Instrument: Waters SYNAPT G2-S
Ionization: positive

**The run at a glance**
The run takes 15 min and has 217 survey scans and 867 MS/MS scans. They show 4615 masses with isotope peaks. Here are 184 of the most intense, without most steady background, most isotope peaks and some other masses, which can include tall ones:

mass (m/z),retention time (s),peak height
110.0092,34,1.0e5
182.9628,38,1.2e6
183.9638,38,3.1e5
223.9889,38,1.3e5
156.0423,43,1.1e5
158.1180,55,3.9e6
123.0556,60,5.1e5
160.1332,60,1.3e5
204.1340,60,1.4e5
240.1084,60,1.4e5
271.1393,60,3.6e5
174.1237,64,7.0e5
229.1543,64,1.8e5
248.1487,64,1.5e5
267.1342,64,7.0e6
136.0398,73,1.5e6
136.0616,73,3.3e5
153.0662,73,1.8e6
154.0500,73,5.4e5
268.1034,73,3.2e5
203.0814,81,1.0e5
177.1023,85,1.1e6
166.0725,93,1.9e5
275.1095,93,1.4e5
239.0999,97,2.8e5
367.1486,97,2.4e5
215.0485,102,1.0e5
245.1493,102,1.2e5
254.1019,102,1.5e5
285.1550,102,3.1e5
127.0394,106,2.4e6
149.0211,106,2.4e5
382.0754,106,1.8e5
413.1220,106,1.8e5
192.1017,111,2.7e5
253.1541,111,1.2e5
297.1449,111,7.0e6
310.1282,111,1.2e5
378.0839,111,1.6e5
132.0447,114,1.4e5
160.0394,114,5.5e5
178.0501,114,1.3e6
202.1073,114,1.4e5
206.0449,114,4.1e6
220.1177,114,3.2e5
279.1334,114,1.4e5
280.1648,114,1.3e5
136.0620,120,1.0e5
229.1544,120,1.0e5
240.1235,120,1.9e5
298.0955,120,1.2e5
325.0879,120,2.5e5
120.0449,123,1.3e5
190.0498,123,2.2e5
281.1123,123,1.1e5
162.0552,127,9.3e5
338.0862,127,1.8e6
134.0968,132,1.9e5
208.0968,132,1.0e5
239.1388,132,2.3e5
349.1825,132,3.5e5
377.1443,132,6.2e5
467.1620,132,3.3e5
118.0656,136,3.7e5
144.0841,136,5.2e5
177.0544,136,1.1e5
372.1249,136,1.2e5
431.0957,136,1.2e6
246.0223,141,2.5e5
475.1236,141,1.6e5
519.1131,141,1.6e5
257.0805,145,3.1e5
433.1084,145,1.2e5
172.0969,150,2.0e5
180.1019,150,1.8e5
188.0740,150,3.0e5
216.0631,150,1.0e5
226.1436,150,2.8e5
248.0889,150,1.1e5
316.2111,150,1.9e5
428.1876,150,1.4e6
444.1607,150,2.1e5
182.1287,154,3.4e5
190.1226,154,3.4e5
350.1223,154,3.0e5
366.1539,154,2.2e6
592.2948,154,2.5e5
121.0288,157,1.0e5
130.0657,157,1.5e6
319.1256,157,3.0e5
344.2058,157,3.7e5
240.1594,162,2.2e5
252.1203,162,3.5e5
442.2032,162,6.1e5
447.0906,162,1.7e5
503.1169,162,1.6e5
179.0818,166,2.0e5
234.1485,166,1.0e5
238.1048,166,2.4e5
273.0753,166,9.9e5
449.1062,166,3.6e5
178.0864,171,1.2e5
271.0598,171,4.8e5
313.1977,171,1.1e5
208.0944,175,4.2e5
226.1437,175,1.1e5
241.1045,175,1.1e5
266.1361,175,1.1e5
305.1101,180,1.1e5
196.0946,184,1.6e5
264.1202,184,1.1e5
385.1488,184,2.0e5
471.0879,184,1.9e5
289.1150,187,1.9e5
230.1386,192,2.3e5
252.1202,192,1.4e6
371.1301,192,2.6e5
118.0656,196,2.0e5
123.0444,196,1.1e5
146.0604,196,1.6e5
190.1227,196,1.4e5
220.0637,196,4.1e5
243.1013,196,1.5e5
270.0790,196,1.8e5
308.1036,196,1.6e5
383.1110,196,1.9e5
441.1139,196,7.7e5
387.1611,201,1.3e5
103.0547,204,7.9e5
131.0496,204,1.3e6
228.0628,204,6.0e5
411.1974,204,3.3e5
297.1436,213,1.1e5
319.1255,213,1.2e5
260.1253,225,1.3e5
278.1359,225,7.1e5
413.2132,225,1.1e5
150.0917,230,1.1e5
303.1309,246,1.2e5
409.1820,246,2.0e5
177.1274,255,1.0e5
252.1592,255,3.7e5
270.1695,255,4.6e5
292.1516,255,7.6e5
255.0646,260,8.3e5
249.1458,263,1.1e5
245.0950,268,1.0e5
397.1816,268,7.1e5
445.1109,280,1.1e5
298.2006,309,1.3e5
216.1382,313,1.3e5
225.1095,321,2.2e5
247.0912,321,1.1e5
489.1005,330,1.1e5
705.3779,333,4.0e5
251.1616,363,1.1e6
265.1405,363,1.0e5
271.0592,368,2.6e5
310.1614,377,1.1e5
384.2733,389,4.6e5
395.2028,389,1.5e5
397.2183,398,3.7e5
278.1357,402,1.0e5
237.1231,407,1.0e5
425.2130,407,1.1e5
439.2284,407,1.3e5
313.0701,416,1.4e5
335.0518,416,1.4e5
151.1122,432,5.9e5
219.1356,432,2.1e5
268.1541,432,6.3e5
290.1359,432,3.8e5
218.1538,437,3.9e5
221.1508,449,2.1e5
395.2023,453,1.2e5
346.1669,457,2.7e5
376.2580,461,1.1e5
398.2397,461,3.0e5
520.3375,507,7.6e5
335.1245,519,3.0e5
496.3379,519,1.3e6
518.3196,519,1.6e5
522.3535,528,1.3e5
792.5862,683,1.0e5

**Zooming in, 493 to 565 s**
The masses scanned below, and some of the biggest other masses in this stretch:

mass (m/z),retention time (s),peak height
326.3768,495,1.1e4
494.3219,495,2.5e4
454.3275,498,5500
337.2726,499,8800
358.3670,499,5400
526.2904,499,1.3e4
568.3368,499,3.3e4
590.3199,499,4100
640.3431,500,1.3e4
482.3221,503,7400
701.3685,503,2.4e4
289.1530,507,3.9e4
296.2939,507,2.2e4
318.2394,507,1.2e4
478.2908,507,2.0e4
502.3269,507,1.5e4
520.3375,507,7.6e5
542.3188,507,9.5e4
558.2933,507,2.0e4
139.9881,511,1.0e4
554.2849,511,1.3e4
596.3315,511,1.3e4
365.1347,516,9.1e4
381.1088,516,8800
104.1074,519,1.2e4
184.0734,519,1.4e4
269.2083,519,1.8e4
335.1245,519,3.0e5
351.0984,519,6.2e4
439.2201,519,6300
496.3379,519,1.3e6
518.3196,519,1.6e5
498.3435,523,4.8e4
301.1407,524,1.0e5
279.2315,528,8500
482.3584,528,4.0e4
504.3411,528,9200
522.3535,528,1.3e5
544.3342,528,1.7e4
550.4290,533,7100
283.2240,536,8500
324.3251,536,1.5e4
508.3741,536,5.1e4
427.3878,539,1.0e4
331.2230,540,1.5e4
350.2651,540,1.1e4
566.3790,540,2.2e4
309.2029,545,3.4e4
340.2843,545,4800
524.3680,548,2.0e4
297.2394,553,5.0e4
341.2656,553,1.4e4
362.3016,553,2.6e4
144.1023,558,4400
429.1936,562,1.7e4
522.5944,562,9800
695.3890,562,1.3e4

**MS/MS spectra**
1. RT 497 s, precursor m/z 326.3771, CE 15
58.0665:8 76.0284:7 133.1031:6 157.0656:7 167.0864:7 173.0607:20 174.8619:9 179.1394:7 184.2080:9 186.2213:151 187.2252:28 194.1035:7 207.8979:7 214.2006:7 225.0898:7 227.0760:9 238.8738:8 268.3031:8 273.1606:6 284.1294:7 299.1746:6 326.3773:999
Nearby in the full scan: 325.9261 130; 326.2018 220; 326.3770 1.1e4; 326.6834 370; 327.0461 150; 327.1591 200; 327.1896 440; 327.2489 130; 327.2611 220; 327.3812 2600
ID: Tentatively Didecyl-dimethylammonium, CCCCCCCCCC[N+](C)(C)CCCCCCCCCC or a related isomer (C22H48N, [M]+). Estimated probability 0.57.
Annotated peaks:
326.3773 precursor
186.2213 C12H28N+
58.0665 C3H8N+

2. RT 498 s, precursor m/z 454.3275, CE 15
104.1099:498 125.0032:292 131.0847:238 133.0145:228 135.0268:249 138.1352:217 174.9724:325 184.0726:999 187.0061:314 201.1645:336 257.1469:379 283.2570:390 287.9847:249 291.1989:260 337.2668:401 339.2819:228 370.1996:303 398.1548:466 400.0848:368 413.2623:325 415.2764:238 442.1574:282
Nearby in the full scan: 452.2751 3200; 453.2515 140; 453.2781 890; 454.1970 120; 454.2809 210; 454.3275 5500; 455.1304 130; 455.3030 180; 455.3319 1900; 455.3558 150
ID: Ion formula C22H49NO6P+; adduct and structure open. A better scan would help confirm this. Much of the strong signal is not assigned to this ion.

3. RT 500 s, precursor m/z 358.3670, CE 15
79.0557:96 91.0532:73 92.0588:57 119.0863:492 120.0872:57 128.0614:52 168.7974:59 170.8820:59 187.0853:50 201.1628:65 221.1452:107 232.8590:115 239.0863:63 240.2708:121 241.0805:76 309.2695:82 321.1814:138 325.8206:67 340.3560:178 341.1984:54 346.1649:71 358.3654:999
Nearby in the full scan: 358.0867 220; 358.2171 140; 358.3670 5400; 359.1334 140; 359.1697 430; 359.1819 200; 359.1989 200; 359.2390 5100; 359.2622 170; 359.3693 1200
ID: Losses from the precursor: H2O to 340.3560. Candidate ion formulas, none certain: C22H48NO2+, score 0.72. If right, neutral C22H47NO2, [M+H]+. If C22H48NO2+: peaks explained: 340.3560 C22H46NO+, 240.2708 C16H34N+, 79.0557 C6H7+. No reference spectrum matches.

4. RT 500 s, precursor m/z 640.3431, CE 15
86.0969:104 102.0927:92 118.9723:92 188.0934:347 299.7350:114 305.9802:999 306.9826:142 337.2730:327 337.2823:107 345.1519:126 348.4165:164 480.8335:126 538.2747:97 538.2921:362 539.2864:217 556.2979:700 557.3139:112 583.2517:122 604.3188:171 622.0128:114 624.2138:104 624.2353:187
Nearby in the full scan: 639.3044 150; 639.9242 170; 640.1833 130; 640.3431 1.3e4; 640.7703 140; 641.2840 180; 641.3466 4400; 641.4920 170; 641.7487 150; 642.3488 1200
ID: Losses from the precursor: 2 H2O to 604.3188. Small ions: 102.0927 C5H12NO+, 86.0969 C5H12N+. Candidate ion formulas, none certain: C35H50N3O6S+, score 0.14. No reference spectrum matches.

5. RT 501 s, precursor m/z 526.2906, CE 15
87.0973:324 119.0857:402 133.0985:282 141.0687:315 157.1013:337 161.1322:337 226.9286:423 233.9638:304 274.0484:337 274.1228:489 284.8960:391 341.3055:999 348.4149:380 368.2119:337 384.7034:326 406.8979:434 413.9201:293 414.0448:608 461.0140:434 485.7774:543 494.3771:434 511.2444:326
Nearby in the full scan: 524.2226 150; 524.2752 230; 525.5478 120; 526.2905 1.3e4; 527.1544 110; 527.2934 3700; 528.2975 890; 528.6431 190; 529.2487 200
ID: Ion formula C27H45NO7P+; adduct and structure open. A better scan would help confirm this. Much of the strong signal is not assigned to this ion.

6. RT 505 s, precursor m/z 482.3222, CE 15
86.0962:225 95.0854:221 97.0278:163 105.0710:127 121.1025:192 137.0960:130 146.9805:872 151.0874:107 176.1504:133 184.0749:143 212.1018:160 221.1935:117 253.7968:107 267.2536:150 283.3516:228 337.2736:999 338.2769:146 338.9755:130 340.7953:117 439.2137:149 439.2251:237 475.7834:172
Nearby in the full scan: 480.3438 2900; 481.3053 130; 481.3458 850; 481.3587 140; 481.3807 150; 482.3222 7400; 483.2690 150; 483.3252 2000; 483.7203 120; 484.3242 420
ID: Small ions: 121.1025 C9H13+, 105.0710 C8H9+, 86.0962 C5H12N+. No formula scored well. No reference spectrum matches.

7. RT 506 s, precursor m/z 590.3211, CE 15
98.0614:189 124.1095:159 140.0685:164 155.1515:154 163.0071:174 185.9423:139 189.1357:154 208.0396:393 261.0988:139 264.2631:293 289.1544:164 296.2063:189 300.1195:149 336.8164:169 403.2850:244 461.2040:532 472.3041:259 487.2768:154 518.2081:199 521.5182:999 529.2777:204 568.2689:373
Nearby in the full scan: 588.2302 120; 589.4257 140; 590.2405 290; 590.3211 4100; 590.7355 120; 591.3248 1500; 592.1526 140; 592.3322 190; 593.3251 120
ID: Ion formula C30H50NNaO7P+; adduct and structure open. This ion alone may not settle the call. Much of the strong signal is not assigned to this ion.

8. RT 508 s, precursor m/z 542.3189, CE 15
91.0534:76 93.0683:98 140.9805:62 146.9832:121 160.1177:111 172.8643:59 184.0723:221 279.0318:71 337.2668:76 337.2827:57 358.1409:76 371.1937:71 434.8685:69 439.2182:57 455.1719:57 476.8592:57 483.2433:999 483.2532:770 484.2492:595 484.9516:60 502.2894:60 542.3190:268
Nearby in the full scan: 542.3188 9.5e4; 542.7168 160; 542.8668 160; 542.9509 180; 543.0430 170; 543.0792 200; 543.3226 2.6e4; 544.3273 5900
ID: Tentative composition C26H50NNaO7P+. A better scan would help confirm this. Much of the strong signal is not assigned to this ion.

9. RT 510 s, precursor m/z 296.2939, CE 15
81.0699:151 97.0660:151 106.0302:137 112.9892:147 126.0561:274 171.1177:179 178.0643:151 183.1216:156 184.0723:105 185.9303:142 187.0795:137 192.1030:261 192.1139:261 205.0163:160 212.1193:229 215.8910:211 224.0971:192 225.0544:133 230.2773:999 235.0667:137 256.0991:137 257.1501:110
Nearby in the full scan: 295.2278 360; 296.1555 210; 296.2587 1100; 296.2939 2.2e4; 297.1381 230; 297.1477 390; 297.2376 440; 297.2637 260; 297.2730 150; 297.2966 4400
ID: Small ions: 97.0660 C6H9O+, 81.0699 C6H9+. No formula scored well. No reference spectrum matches.

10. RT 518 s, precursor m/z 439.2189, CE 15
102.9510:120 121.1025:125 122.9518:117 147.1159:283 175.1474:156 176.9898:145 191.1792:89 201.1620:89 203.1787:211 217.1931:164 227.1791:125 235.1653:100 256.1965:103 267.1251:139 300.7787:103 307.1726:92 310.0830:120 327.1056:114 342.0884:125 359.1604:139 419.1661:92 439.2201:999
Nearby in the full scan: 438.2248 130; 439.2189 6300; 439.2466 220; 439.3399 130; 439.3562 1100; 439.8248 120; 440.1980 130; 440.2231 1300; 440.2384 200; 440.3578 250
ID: Small ions: 121.1025 C9H13+. No formula scored well. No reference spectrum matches.

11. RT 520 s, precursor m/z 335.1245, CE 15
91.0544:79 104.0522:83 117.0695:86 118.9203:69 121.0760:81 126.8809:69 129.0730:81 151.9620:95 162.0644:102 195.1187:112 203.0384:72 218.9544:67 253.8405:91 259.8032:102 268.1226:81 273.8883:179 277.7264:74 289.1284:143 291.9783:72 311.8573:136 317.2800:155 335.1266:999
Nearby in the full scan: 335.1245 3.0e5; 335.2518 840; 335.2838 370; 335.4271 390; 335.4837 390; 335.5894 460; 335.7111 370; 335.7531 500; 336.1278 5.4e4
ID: Small ions: 91.0544 C7H7+. Often a marker: 91.0544 (benzyl or tropylium); isomers are possible. No formula scored well. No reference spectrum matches.

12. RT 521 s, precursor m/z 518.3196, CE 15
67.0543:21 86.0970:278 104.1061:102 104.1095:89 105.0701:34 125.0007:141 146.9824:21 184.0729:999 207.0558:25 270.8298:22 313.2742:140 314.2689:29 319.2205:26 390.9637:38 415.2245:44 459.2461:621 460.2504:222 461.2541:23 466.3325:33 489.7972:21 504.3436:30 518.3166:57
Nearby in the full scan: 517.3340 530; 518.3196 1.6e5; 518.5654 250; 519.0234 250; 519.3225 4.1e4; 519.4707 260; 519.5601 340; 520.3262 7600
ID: Ion formula C24H50NNaO7P+; adduct and structure open. Estimated probability 1.00. Class: Glycerophospholipids.
Annotated peaks:
518.3166 precursor
459.2461 C21H41NaO7P+ (loss of C3H9N)
415.2245 C19H37NaO6P+
313.2742 C19H37O3+
104.1061 C5H14NO+
86.0970 C5H12N+

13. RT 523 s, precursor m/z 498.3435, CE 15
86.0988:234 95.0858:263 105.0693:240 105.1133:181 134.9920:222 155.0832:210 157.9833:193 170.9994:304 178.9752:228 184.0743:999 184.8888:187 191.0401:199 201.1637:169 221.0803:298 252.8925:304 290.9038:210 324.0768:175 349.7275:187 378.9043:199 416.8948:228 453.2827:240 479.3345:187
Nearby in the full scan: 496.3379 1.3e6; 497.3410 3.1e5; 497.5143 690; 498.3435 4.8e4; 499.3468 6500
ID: Losses from the precursor: C2H7N to 453.2827. Small ions: 105.1133 C3H13N4+, 95.0858 C7H11+. No formula scored well. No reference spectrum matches.

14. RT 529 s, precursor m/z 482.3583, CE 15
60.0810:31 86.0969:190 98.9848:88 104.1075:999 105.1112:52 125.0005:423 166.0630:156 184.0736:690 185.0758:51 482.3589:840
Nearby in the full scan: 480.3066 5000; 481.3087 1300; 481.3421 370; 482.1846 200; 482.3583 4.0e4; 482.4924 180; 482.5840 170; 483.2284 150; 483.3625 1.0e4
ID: Lipid LPC O-16:0 (C24H52NO6P, [M+H]+), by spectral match. Compound class: ether lysophosphatidylcholine.
Annotated peaks:
482.3589 precursor
184.0736 C5H15NO4P+
166.0630 C5H13NO3P+
125.0005 C2H6O4P+
104.1075 C5H14NO+
98.9848 H4O4P+
86.0969 C5H12N+

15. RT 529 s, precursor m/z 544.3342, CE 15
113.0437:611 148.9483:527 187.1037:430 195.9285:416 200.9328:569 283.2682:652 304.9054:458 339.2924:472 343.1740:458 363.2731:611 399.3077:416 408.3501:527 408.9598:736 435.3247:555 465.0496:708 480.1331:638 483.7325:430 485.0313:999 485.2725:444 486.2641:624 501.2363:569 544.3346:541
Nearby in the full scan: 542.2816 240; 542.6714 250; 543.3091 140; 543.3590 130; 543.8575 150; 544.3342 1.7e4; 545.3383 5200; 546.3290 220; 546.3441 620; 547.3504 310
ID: Ion formula C26H52NNaO7P+; adduct and structure open. A better scan would help confirm this. Much of the strong signal is not assigned to this ion.

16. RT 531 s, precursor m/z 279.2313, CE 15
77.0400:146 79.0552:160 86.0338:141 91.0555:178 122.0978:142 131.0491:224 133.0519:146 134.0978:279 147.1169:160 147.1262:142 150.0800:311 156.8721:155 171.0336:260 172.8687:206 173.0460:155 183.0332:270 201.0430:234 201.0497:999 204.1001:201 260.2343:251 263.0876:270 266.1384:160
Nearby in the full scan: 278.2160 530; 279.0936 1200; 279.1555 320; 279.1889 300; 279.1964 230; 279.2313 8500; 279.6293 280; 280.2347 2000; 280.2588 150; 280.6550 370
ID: Small ions: 147.1169 C11H15+, 79.0552 C6H7+. No formula scored well. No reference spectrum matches.

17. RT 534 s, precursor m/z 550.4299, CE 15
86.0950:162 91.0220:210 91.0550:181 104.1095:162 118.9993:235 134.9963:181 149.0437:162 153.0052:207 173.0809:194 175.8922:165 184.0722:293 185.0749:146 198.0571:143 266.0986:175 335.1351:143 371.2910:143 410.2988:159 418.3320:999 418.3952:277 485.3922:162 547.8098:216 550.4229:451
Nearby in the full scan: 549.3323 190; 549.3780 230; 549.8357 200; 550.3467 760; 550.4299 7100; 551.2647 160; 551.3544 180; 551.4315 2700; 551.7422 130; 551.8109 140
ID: Small ions: 91.0550 C7H7+, 86.0950 C5H12N+. Often a marker: 91.0550 (benzyl or tropylium); isomers are possible. No formula scored well. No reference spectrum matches.

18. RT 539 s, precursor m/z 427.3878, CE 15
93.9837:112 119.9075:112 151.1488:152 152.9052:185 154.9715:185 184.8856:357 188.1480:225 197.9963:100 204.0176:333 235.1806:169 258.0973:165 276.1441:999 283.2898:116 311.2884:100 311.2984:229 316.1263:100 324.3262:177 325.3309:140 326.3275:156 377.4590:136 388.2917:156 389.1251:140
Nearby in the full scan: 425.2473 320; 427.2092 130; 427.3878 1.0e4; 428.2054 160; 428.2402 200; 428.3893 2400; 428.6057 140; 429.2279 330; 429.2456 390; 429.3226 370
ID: Ion formula C25H51N2O3+; adduct and structure open. A better scan would help confirm this. Much of the strong signal is not assigned to this ion.

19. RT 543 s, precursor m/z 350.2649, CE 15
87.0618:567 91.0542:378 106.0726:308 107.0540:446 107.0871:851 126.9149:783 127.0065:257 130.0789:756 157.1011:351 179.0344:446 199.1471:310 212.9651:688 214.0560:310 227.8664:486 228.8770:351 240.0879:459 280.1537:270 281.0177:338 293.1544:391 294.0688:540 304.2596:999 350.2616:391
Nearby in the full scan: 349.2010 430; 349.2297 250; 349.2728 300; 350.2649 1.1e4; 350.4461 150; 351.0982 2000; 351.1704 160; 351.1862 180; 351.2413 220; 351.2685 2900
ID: Losses from the precursor: CH2O2 to 304.2596. Small ions: 107.0871 C8H11+. No formula scored well. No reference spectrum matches.

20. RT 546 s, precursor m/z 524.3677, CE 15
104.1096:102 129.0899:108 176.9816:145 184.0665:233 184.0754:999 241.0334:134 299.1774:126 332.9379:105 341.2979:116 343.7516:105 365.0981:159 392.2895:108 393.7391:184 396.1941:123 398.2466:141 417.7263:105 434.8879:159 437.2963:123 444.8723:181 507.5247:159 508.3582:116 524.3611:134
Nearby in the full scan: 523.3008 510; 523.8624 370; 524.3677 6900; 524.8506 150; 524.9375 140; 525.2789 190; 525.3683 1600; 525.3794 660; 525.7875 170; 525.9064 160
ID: Ion formula C26H55NO7P+; adduct and structure open. A better scan would help confirm this.

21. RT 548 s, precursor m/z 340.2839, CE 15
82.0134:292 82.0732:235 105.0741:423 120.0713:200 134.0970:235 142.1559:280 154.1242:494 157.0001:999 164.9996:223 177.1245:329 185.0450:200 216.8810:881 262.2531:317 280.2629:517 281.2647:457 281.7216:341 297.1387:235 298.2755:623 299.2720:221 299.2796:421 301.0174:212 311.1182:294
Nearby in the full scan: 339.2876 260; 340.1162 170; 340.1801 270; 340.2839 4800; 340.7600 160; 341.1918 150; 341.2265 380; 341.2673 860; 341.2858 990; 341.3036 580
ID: Ion formula C20H38NO3+; adduct and structure open. A better scan would help confirm this. Much of the strong signal is not assigned to this ion.

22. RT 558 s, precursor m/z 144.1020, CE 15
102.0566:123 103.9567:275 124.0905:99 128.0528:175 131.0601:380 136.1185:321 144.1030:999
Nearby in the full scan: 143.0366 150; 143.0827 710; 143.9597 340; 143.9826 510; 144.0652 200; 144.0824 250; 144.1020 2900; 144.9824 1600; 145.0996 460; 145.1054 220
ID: Tentative composition C7H14NO2+. Much of the strong signal is not assigned to this ion. The spectrum may be mixed.

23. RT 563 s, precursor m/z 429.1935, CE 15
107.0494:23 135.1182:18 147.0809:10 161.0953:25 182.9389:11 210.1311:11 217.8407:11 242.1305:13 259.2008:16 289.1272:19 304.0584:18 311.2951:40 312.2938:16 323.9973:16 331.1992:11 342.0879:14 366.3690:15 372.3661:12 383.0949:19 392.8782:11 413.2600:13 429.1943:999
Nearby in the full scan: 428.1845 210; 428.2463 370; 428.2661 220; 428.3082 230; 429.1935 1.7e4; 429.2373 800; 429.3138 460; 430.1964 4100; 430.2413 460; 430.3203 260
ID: Tentative composition C26H31NaO2P+. This ion alone may not settle the call.

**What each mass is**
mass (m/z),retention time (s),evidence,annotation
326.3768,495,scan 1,"tentatively Didecyl-dimethylammonium or an isomer, C22H48N [M]+, usually a lab contaminant"
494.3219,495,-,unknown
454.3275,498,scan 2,probably C22H49NO6P+ (the spectrum may be mixed)
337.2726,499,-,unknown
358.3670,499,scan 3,unknown
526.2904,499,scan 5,probably C27H45NO7P+ (the spectrum may be mixed)
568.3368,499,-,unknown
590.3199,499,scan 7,probably C30H50NNaO7P+ (the spectrum may be mixed)
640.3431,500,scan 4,unknown
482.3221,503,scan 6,unknown
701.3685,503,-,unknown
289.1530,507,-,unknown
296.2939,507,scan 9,unknown
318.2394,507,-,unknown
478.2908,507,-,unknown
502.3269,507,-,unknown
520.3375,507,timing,probably [M+H]+ of the molecule that gives 542.3188 (tentatively C26H50NO7P)
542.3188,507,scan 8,"tentatively C26H50NNaO7P+ (the spectrum may be mixed), which with 520.3375 and 558.2933 fits [M+Na]+ of C26H50NO7P"
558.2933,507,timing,probably [M+K]+ of the molecule that gives 542.3188 (tentatively C26H50NO7P)
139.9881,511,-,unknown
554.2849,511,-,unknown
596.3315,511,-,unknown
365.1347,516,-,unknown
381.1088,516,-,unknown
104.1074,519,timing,probably an in-source fragment of the molecule that gives 518.3196 (C24H50NNaO7P+)
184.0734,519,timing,probably an in-source fragment of the molecule that gives 518.3196 (C24H50NNaO7P+)
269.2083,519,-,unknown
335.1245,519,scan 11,unknown
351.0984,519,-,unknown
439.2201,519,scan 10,unknown
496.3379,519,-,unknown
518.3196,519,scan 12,C24H50NNaO7P+
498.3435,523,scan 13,unknown
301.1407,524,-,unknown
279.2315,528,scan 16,unknown
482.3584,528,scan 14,"putatively LPC O-16:0, C24H52NO6P [M+H]+"
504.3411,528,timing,probably [M+Na]+ of the molecule that gives 482.3584 (putatively LPC O-16:0)
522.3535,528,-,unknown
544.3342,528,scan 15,probably C26H52NNaO7P+ (the spectrum may be mixed)
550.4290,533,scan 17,unknown
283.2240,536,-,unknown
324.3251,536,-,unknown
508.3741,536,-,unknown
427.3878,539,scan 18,probably C25H51N2O3+ (the spectrum may be mixed)
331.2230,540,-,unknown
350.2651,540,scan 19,unknown
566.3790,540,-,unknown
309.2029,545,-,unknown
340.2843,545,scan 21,probably C20H38NO3+ (the spectrum may be mixed)
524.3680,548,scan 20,probably C26H55NO7P+
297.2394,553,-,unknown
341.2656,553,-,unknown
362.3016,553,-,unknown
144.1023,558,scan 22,tentatively C7H14NO2+ (the spectrum may be mixed)
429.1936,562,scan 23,tentatively C26H31NaO2P+
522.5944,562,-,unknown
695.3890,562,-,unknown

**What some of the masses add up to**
- At 507 s, 3 masses probably come from one molecule, C26H50NO7P: 542.3188 [M+Na]+, 520.3375 [M+H]+ and 558.2933 [M+K]+.
- At 528 s, 2 masses probably come from one molecule, putatively LPC O-16:0 (C24H52NO6P): 482.3584 [M+H]+ and 504.3411 [M+Na]+.